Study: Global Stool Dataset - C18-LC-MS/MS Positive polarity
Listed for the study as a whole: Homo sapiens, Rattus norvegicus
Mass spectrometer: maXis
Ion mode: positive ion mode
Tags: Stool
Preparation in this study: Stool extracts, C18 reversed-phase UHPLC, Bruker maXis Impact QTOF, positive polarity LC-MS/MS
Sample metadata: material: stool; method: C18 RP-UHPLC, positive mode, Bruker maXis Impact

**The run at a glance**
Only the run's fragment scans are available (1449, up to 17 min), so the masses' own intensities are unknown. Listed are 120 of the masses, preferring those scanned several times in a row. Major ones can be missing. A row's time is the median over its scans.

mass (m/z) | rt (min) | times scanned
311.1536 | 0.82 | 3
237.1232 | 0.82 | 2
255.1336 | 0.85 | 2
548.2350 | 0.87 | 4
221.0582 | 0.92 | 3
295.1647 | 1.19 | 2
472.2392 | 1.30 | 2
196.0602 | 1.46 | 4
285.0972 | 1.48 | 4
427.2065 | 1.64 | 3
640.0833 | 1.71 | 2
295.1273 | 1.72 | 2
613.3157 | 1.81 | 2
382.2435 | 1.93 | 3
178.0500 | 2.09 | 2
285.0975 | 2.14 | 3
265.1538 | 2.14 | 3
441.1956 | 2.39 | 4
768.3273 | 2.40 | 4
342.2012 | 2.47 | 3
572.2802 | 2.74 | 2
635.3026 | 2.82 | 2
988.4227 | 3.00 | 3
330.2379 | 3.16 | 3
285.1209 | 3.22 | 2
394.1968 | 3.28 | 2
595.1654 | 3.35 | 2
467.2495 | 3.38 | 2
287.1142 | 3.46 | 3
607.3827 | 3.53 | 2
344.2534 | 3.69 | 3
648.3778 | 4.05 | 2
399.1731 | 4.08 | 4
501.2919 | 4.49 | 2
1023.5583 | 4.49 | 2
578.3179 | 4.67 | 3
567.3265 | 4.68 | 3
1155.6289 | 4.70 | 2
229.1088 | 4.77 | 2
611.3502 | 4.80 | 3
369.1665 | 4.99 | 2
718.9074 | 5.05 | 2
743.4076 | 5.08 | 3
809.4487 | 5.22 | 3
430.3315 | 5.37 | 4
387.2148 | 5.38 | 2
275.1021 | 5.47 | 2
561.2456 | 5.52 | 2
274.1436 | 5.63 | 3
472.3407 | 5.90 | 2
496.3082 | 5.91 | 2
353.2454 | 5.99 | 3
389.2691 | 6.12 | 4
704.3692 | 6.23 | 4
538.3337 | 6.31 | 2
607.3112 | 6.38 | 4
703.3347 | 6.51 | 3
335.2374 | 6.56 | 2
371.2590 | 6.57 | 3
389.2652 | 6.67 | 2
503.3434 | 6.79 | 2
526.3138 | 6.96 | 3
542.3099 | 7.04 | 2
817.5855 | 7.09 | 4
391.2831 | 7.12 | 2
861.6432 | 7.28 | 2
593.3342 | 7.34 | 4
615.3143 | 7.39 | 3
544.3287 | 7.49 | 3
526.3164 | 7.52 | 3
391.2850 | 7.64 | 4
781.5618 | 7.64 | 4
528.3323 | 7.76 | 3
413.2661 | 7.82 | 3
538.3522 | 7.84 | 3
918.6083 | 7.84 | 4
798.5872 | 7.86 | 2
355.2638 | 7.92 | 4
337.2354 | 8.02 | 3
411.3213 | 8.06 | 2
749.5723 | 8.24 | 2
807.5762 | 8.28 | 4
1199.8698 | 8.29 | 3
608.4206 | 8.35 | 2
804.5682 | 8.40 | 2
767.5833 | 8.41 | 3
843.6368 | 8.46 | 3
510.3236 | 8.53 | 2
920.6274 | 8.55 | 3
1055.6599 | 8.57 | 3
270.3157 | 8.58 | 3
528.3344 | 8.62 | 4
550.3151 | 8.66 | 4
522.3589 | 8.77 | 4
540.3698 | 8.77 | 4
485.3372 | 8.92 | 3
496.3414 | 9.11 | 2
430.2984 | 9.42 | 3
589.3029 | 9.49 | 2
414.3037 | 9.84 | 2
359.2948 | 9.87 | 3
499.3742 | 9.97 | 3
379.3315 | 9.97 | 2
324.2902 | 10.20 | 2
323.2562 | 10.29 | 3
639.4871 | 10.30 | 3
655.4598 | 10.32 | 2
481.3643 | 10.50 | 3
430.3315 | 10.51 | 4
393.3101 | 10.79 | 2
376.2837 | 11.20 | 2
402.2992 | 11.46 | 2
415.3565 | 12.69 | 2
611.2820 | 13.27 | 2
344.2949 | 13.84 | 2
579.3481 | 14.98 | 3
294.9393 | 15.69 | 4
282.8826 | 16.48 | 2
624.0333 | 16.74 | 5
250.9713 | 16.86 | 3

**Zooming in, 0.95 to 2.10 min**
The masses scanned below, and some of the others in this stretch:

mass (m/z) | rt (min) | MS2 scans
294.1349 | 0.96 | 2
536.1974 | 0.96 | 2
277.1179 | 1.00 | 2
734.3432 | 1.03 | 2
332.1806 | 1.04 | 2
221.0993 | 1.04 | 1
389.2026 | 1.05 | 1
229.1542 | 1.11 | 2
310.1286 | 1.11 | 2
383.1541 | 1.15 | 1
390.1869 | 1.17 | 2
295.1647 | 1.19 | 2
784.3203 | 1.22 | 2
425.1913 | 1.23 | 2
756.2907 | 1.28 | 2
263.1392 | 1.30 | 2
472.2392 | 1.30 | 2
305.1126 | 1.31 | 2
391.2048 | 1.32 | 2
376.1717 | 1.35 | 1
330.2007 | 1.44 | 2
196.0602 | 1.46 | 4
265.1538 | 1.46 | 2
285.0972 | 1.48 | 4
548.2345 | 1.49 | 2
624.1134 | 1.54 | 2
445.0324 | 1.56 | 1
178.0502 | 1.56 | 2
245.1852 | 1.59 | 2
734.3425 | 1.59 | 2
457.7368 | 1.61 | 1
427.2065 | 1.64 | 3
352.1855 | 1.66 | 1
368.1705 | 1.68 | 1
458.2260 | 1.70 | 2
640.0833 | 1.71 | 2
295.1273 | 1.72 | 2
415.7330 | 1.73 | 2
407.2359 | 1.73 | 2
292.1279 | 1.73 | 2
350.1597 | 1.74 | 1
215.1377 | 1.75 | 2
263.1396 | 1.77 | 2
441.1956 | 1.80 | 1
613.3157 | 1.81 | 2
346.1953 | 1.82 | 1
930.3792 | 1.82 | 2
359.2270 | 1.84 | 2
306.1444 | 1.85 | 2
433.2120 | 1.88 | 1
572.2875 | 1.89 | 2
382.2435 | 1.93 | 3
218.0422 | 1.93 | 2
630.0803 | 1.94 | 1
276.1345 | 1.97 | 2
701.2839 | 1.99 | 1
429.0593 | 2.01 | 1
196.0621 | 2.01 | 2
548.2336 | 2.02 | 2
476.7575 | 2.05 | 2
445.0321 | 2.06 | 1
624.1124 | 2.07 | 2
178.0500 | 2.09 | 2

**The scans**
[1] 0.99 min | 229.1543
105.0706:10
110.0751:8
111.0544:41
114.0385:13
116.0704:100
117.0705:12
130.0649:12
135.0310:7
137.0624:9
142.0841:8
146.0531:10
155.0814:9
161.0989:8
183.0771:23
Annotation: C11H21N2O3+; most likely C11H20N2O3 as [M+H]+. No structure assigned. This scan alone may not settle the call.
Annotated peaks: 105.0706 = C8H9+; 111.0544 = C5H7N2O+ (loss of C6H14O2); 116.0704 = C5H10NO2+ (loss of C6H11NO); 117.0705 = C9H9+; 130.0649 = C9H8N+; 155.0814 = C7H11N2O2+ (loss of C4H10O)

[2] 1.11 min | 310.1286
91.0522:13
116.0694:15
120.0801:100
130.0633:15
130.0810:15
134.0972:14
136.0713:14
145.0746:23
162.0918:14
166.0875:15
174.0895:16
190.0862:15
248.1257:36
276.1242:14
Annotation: Precursor loses C6H8O6 to 134.0972, C6H12O6 to 130.0633. Fragments with one fitting formula: 116.0694 C5H10NO2+.

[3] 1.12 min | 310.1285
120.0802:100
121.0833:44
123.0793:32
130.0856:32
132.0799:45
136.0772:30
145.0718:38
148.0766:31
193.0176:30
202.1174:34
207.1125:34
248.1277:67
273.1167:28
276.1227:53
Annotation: Precursor loses C6H10O5 to 148.0766.

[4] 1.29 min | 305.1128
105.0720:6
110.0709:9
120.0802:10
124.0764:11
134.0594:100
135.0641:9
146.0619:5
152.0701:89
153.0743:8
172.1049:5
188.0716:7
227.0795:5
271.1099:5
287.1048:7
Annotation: C15H17N2O5+; most likely C15H16N2O5 as [M+H]+. No structure assigned.
Annotated peaks: 120.0802 = C8H10N+ (loss of C7H7NO5); 124.0764 = C7H10NO+ (loss of C8H7NO4); 134.0594 = C8H8NO+ (loss of C7H9NO4); 152.0701 = C8H10NO2+ (loss of C7H7NO3); 188.0716 = C11H10NO2+ (loss of C4H7NO3); 227.0795 = C13H11N2O2+ (loss of C2H6O3)

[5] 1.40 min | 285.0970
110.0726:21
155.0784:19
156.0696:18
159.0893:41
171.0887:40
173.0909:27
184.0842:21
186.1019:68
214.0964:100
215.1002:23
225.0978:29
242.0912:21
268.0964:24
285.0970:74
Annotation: Precursor loses HNCO to 242.0912.

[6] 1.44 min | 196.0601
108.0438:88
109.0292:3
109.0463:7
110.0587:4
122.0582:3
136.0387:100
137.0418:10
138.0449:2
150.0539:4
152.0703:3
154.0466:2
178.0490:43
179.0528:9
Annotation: Tentative: N-Acetyl Mesalazine (C9H9NO4, [M+H]+), CC(=O)Nc1ccc(O)c(C(=O)O)c1, or a close isomer.
Annotated peaks: 108.0438 = C6H6NO+ (loss of C3H4O3); 110.0587 = C6H8NO+ (loss of C3H2O3); 136.0387 = C7H6NO2+ (loss of C2H4O2); 150.0539 = C8H8NO2+ (loss of CH2O2); 152.0703 = C8H10NO2+ (loss of CO2); 178.0490 = C9H8NO3+ (loss of H2O)

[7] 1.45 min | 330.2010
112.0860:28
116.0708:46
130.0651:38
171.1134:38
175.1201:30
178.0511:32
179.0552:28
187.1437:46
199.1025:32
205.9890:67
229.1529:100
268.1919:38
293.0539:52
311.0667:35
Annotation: Fragments with one fitting formula: 130.0651 C9H8N+, 116.0708 C5H10NO2+.

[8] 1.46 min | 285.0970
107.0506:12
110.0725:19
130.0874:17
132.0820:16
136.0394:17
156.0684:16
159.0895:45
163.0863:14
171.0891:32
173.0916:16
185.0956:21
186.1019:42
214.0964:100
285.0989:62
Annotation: Formula candidates: C14H13N4O3+ 0.19.

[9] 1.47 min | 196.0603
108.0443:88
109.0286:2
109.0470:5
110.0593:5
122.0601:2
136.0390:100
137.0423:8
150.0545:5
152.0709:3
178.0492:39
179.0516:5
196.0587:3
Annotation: N-Acetyl Mesalazine, C9H9NO4, [M+H]+, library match (level 2). SMILES CC(=O)Nc1ccc(O)c(C(=O)O)c1.
Annotated peaks: 108.0443 = C6H6NO+ (loss of C3H4O3); 110.0593 = C6H8NO+ (loss of C3H2O3); 136.0390 = C7H6NO2+ (loss of C2H4O2); 150.0545 = C8H8NO2+ (loss of CH2O2); 152.0709 = C8H10NO2+ (loss of CO2); 178.0492 = C9H8NO3+ (loss of H2O); 196.0587 = precursor

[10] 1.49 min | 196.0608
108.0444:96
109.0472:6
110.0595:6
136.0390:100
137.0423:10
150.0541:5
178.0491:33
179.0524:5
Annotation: Tentative: N-Acetyl Mesalazine (C9H9NO4, [M+H]+), CC(=O)Nc1ccc(O)c(C(=O)O)c1, or a close isomer.
Annotated peaks: 108.0444 = C6H6NO+ (loss of C3H4O3); 110.0595 = C6H8NO+ (loss of C3H2O3); 136.0390 = C7H6NO2+ (loss of C2H4O2); 150.0541 = C8H8NO2+ (loss of CH2O2); 178.0491 = C9H8NO3+ (loss of H2O)

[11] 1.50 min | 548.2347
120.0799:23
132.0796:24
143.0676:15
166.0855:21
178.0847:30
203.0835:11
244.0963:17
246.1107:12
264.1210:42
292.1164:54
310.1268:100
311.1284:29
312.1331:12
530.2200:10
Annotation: Best ion formula, uncertain: C24H38NO13+.
Annotated peaks: 120.0799 = C8H10N+; 132.0796 = C9H10N+; 166.0855 = C9H12NO2+; 178.0847 = C10H12NO2+; 203.0835 = C16H11+; 244.0963 = C14H14NO3+; 246.1107 = C14H16NO3+; 264.1210 = C14H18NO4+; 292.1164 = C15H18NO5+; 310.1268 = C15H20NO6+; 530.2200 = C24H36NO12+ (loss of H2O)

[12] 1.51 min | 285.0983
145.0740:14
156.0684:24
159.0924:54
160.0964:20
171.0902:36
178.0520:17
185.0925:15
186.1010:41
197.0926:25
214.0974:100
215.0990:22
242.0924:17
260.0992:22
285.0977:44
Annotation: Best ion formula, uncertain: C14H13N4O3+.
Annotated peaks: 145.0740 = C9H9N2+ (loss of C5H4N2O3); 159.0924 = C10H11N2+ (loss of C4H2N2O3); 171.0902 = C11H11N2+ (loss of C3H2N2O3); 186.1010 = C11H12N3+ (loss of C3HNO3); 214.0974 = C12H12N3O+ (loss of C2HNO2); 242.0924 = C13H12N3O2+ (loss of HNCO); 285.0977 = precursor

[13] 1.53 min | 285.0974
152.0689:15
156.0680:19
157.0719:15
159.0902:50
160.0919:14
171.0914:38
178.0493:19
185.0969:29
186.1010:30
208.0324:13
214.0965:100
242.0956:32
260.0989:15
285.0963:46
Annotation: Best ion formula, uncertain: C14H13N4O3+.
Annotated peaks: 159.0902 = C10H11N2+ (loss of C4H2N2O3); 171.0914 = C11H11N2+ (loss of C3H2N2O3); 178.0493 = C9H8NO3+ (loss of C5H5N3); 186.1010 = C11H12N3+ (loss of C3HNO3); 214.0965 = C12H12N3O+ (loss of C2HNO2); 285.0963 = precursor

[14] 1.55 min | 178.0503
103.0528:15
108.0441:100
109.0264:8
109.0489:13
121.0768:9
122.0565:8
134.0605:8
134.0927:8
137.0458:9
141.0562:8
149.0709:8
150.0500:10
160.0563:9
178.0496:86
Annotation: Best ion formula, uncertain: C9H8NO3+.
Annotated peaks: 103.0528 = C8H7+ (loss of CHNO3); 108.0441 = C6H6NO+ (loss of C3H2O2); 134.0605 = C8H8NO+ (loss of CO2); 178.0496 = precursor

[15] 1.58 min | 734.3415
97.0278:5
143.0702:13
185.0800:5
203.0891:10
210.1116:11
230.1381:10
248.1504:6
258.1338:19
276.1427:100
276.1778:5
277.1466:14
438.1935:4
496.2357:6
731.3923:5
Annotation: Best ion formula, uncertain: C30H56NO19+.
Annotated peaks: 97.0278 = C5H5O2+; 143.0702 = C7H11O3+; 185.0800 = C9H13O4+; 203.0891 = C9H15O5+; 210.1116 = C11H16NO3+; 230.1381 = C11H20NO4+; 248.1504 = C11H22NO5+; 258.1338 = C12H20NO5+; 276.1427 = C12H22NO6+; 276.1778 = C13H26NO5+; 438.1935 = C18H32NO11+; 496.2357 = C21H38NO12+

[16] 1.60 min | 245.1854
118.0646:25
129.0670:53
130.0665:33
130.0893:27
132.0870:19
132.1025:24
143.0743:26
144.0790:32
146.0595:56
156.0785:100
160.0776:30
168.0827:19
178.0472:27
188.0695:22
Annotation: Fragments with one fitting formula: 132.1025 C6H14NO2+.

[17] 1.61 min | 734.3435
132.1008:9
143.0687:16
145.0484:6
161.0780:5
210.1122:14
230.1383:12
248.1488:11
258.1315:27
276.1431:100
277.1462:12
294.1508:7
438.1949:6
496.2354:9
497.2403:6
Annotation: Best ion formula, uncertain: C30H56NO19+.
Annotated peaks: 132.1008 = C6H14NO2+; 143.0687 = C7H11O3+; 145.0484 = C6H9O4+; 210.1122 = C11H16NO3+; 230.1383 = C11H20NO4+; 248.1488 = C11H22NO5+; 258.1315 = C12H20NO5+; 276.1431 = C12H22NO6+; 294.1508 = C12H24NO7+; 438.1949 = C18H32NO11+; 496.2354 = C21H38NO12+

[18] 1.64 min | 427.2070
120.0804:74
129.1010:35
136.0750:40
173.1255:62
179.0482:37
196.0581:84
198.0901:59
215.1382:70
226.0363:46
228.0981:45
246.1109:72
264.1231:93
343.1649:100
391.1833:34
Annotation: C20H31N2O8+; most likely C20H30N2O8 as [M+H]+. No structure assigned. Class: Carboxylic acids and derivatives. This scan alone may not settle the call.
Annotated peaks: 120.0804 = C8H10N+; 129.1010 = C6H13N2O+; 136.0750 = C8H10NO+; 179.0482 = C13H7O+; 196.0581 = C9H10NO4+; 198.0901 = C13H12NO+; 215.1382 = C10H19N2O3+; 246.1109 = C14H16NO3+ (loss of C6H15NO5); 264.1231 = C14H18NO4+ (loss of C6H13NO4); 343.1649 = C19H23N2O4+; 391.1833 = C20H27N2O6+ (loss of 2 H2O)
Candidates for C20H30N2O8 [M+H]+, with the chance of each: CC(C)C(NC(=O)C(Cc1ccccc1)NCC(=O)C(O)C(O)C(O)CO)C(=O)O (in silico), p=0.11; other, p=0.89

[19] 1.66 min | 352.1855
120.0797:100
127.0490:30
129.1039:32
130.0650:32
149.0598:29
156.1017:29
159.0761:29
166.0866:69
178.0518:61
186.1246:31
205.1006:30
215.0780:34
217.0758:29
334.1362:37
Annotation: Fragments with one fitting formula: 130.0650 C9H8N+. Formula candidates: C17H26N3O5+ 0.10.

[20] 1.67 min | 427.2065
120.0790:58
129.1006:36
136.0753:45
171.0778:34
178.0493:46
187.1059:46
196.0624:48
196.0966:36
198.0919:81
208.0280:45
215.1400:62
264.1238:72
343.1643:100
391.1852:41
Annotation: The ion is C20H31N2O8+. This scan alone may not settle the call.
Annotated peaks: 120.0790 = C8H10N+; 129.1006 = C6H13N2O+; 136.0753 = C8H10NO+; 178.0493 = C9H8NO3+; 187.1059 = C8H15N2O3+; 196.0966 = C10H14NO3+; 198.0919 = C13H12NO+; 215.1400 = C10H19N2O3+; 264.1238 = C14H18NO4+ (loss of C6H13NO4); 343.1643 = C19H23N2O4+; 391.1852 = C20H27N2O6+ (loss of 2 H2O)

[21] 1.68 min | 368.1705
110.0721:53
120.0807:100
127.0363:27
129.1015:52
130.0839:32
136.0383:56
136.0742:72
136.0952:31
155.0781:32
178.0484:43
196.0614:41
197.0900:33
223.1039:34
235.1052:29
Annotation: Fragments with one fitting formula: 136.0952 C5H14NO3+, 120.0807 C8H10N+.

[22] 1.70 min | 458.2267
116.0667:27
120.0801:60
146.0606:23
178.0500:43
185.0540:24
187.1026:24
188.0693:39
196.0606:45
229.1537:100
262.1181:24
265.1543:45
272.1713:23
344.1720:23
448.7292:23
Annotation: Formula candidates: C24H32N3O6+ 0.13.

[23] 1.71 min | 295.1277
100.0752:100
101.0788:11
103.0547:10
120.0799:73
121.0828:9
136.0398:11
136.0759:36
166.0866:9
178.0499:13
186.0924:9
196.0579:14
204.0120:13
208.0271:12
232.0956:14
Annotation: Best ion formula, uncertain: C14H19N2O5+.
Annotated peaks: 100.0752 = C5H10NO+ (loss of C9H9NO4); 103.0547 = C8H7+ (loss of C6H12N2O5); 120.0799 = C8H10N+ (loss of C6H9NO5); 136.0398 = C7H6NO2+ (loss of C7H13NO3); 136.0759 = C8H10NO+ (loss of C6H9NO4); 166.0866 = C9H12NO2+ (loss of C5H7NO3); 178.0499 = C9H8NO3+ (loss of C5H11NO2); 186.0924 = C12H12NO+ (loss of C2H7NO4); 196.0579 = C9H10NO4+ (loss of C5H9NO); 232.0956 = C13H14NO3+ (loss of CH5NO2)

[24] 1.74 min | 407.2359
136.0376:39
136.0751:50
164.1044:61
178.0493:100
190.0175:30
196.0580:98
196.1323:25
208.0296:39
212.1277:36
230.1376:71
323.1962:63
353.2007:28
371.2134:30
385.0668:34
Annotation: Best ion formula, uncertain: C18H35N2O8+. This scan alone may not settle the call.
Annotated peaks: 136.0376 = C7H6NO2+; 136.0751 = C8H10NO+; 178.0493 = C9H8NO3+; 196.0580 = C9H10NO4+; 196.1323 = C11H18NO2+; 212.1277 = C11H18NO3+ (loss of C7H17NO5); 230.1376 = C11H20NO4+ (loss of C7H15NO4); 323.1962 = C17H27N2O4+; 371.2134 = C18H31N2O6+ (loss of 2 H2O)

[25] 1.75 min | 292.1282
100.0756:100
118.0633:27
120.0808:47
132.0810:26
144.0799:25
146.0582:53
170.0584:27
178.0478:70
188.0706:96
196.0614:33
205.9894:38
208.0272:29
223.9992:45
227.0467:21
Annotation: C14H18N3O4+; most likely C14H17N3O4 as [M+H]+. No structure assigned. This scan alone may not settle the call.
Annotated peaks: 100.0756 = C5H10NO+ (loss of C9H8N2O3); 118.0633 = C8H8N+ (loss of C6H10N2O4); 120.0808 = C8H10N+ (loss of C6H8N2O4); 132.0810 = C9H10N+ (loss of C5H8N2O4); 144.0799 = C10H10N+ (loss of C4H8N2O4); 146.0582 = C9H8NO+ (loss of C5H10N2O3); 170.0584 = C11H8NO+ (loss of C3H10N2O3); 178.0478 = C9H8NO3+ (loss of C5H10N2O); 188.0706 = C11H10NO2+ (loss of C3H8N2O2); 196.0614 = C9H10NO4+ (loss of C5H8N2)
Candidates for C14H17N3O4 [M+H]+, with the chance of each: NC(CO)C(=O)NC(Cc1c[nH]c2ccccc12)C(=O)O, p=0.18; other, p=0.82

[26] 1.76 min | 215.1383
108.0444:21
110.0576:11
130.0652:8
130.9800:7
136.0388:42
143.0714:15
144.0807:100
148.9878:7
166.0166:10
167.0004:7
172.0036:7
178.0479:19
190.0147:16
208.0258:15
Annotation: Best ion formula, uncertain: C10H19N2O3+. This scan alone may not settle the call.
Annotated peaks: 108.0444 = C6H6NO+; 130.0652 = C9H8N+; 144.0807 = C10H10N+

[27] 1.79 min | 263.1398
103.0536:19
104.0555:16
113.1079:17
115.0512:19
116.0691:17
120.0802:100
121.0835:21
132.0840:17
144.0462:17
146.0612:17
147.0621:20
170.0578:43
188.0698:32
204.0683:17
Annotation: C14H19N2O3+; most likely C14H18N2O3 as [M+H]+. No structure assigned. This scan alone may not settle the call.
Annotated peaks: 103.0536 = C8H7+ (loss of C6H12N2O3); 113.1079 = C6H13N2+ (loss of C8H6O3); 115.0512 = C4H7N2O2+ (loss of C10H12O); 116.0691 = C5H10NO2+ (loss of C9H9NO); 120.0802 = C8H10N+ (loss of C6H9NO3); 170.0578 = C11H8NO+; 188.0698 = C11H10NO2+ (loss of C3H9NO)

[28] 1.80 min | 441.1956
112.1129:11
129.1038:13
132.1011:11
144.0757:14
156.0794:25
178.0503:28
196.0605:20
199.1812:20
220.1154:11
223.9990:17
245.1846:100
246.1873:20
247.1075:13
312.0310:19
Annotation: Fragments with one fitting formula: 112.1129 C7H14N+. Formula candidates: C23H29N4O3S+ 0.11.

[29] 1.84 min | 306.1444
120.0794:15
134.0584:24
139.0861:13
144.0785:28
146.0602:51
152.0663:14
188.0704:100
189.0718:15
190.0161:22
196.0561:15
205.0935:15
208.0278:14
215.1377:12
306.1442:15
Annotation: Best ion formula, uncertain: C15H20N3O4+.
Annotated peaks: 120.0794 = C8H10N+ (loss of C7H10N2O4); 134.0584 = C8H8NO+ (loss of C7H12N2O3); 139.0861 = C7H11N2O+ (loss of C8H9NO3); 146.0602 = C9H8NO+ (loss of C6H12N2O3); 152.0663 = C3H10N3O4+ (loss of C12H10); 188.0704 = C11H10NO2+ (loss of C4H10N2O2); 306.1442 = precursor
Candidates for C15H19N3O4 [M+H]+, with the chance of each: Thr-Trp, CC(O)C(N)C(=O)NC(Cc1c[nH]c2ccccc12)C(=O)O, p=0.15; other, p=0.85

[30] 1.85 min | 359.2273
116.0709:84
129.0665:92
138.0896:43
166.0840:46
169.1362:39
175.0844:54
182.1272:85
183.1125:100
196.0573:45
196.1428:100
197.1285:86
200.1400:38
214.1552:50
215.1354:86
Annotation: Fragments with one fitting formula: 116.0709 C5H10NO2+. Formula candidates: C16H31N4O5+ 0.12.

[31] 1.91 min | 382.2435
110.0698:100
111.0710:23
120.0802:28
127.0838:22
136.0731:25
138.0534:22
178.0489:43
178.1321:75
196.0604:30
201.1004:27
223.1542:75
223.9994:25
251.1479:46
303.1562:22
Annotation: Best ion formula, uncertain: C18H32N5O4+. This scan alone may not settle the call.
Annotated peaks: 110.0698 = C5H8N3+; 120.0802 = C8H10N+; 138.0534 = C7H8NO2+; 178.0489 = C9H8NO3+; 178.1321 = C10H16N3+; 201.1004 = C12H13N2O+; 223.1542 = C11H19N4O+ (loss of C7H13NO3); 251.1479 = C12H19N4O2+ (loss of C6H13NO2)
Candidates for C18H31N5O4 [M+H]+, with the chance of each: CCC(C)C(NC(=O)C(NC(=O)C(N)Cc1cnc[nH]1)C(C)CC)C(=O)O, p=0.10; CC(C)CC(NC(=O)C(CC(C)C)NC(=O)C(N)Cc1cnc[nH]1)C(=O)O, p=0.08; CC(C)CC(N)C(=O)NC(Cc1cnc[nH]1)C(=O)NC(CC(C)C)C(=O)O, p=0.07; CCC(C)C(NC(=O)C(N)Cc1cnc[nH]1)C(=O)NC(CC(C)C)C(=O)O, p=0.07; CCC(C)C(NC(=O)C(Cc1cnc[nH]1)NC(=O)C(N)CC(C)C)C(=O)O, p=0.06; other, p=0.62

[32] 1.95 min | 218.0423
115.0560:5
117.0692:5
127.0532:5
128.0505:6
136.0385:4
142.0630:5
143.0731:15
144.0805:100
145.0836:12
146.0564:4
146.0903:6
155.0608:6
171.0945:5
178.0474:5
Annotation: The ion is C9H9NNaO4+. Another ion of the same compound would help confirm this. Some main peaks are unassigned, so the spectrum may be mixed.

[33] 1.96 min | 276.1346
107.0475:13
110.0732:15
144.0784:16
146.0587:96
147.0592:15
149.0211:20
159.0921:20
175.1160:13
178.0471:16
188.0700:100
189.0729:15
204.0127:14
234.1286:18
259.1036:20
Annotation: Best ion formula, uncertain: C14H18N3O3+.
Annotated peaks: 146.0587 = C9H8NO+ (loss of C5H10N2O2); 159.0921 = C10H11N2+ (loss of C4H7NO3); 188.0700 = C11H10NO2+ (loss of C3H8N2O)
Candidates for C14H17N3O3 [M+H]+, with the chance of each: Alanyl-tryptophan, CC(N)C(=O)NC(Cc1c[nH]c2ccccc12)C(=O)O, p=0.39; other, p=0.61

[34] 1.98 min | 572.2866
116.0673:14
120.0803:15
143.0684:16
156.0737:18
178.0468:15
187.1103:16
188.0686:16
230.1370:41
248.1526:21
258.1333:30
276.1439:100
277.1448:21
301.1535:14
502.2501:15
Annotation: Fragments with one fitting formula: 120.0803 C8H10N+.

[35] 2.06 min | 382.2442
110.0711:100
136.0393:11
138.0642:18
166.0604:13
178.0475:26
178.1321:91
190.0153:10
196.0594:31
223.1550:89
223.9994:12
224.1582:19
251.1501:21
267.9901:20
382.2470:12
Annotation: C18H32N5O4+; most likely C18H31N5O4 as [M+H]+. No structure assigned.
Annotated peaks: 110.0711 = C5H8N3+; 136.0393 = C7H6NO2+; 138.0642 = C6H8N3O+; 166.0604 = C7H8N3O2+; 178.1321 = C10H16N3+; 223.1550 = C11H19N4O+ (loss of C7H13NO3); 251.1501 = C12H19N4O2+ (loss of C6H13NO2); 382.2470 = precursor
Candidates for C18H31N5O4 [M+H]+, with the chance of each: CCC(C)C(NC(=O)C(NC(=O)C(N)Cc1cnc[nH]1)C(C)CC)C(=O)O, p=0.15; CC(C)CC(NC(=O)C(CC(C)C)NC(=O)C(N)Cc1cnc[nH]1)C(=O)O, p=0.13; CC(C)CC(N)C(=O)NC(Cc1cnc[nH]1)C(=O)NC(CC(C)C)C(=O)O, p=0.12; CCC(C)C(NC(=O)C(N)Cc1cnc[nH]1)C(=O)NC(CC(C)C)C(=O)O, p=0.11; CCC(C)C(NC(=O)C(Cc1cnc[nH]1)NC(=O)C(N)CC(C)C)C(=O)O, p=0.10; other, p=0.39

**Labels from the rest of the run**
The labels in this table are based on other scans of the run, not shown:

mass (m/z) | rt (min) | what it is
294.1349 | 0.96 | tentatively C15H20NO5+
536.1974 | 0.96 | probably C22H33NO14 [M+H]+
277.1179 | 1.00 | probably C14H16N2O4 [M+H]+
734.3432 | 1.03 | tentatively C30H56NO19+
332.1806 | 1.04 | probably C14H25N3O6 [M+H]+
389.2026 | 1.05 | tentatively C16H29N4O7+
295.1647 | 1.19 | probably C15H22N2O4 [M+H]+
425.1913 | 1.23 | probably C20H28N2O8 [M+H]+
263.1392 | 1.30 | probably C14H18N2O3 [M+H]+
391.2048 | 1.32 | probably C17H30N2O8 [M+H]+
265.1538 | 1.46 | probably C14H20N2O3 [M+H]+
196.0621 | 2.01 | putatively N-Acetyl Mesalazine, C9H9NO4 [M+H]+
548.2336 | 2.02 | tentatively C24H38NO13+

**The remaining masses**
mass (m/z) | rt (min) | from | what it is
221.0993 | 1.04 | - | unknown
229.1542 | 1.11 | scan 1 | probably C11H20N2O3 [M+H]+
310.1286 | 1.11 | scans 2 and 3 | unknown
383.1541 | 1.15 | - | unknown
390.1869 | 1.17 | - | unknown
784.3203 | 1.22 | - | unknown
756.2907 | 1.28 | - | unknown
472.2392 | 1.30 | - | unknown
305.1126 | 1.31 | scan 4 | probably C15H16N2O5 [M+H]+
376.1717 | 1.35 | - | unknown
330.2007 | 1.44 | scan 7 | unknown
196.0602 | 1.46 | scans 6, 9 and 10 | putatively N-Acetyl Mesalazine, C9H9NO4 [M+H]+
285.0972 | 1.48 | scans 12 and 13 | tentatively C14H13N4O3+
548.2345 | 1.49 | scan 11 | tentatively C24H38NO13+
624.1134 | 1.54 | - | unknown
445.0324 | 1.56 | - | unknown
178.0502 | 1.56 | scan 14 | tentatively C9H8NO3+
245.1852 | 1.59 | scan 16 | unknown
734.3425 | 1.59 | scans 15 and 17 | tentatively C30H56NO19+
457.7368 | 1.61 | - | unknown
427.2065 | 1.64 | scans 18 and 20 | probably C20H30N2O8 [M+H]+
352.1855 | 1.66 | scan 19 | unknown
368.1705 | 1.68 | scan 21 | unknown
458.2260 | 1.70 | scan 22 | unknown
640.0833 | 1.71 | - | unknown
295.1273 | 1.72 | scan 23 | tentatively C14H19N2O5+
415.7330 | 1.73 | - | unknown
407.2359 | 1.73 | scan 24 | tentatively C18H35N2O8+
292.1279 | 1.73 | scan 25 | probably C14H17N3O4 [M+H]+
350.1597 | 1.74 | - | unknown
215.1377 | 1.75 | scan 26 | tentatively C10H19N2O3+
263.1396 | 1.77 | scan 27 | probably C14H18N2O3 [M+H]+
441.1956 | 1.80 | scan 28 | unknown
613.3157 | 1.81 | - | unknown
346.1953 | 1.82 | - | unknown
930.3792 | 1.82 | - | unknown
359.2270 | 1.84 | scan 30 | unknown
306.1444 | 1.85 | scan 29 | tentatively C15H20N3O4+
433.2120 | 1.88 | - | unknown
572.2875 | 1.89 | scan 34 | unknown
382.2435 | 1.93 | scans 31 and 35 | probably C18H31N5O4 [M+H]+
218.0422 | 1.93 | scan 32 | probably C9H9NNaO4+ (the spectrum may be mixed)
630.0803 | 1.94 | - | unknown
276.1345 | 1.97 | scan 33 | tentatively C14H18N3O3+
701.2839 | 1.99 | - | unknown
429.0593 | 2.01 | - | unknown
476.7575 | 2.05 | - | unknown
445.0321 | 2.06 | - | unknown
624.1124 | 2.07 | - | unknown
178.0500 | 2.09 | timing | probably [M+H-H2O]+ of the molecule that gives 196.0621 (putatively N-Acetyl Mesalazine)

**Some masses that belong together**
- At 2.01 min, 2 masses probably come from one molecule, putatively N-Acetyl Mesalazine (C9H9NO4): 196.0621 [M+H]+ and 178.0500 [M+H-H2O]+.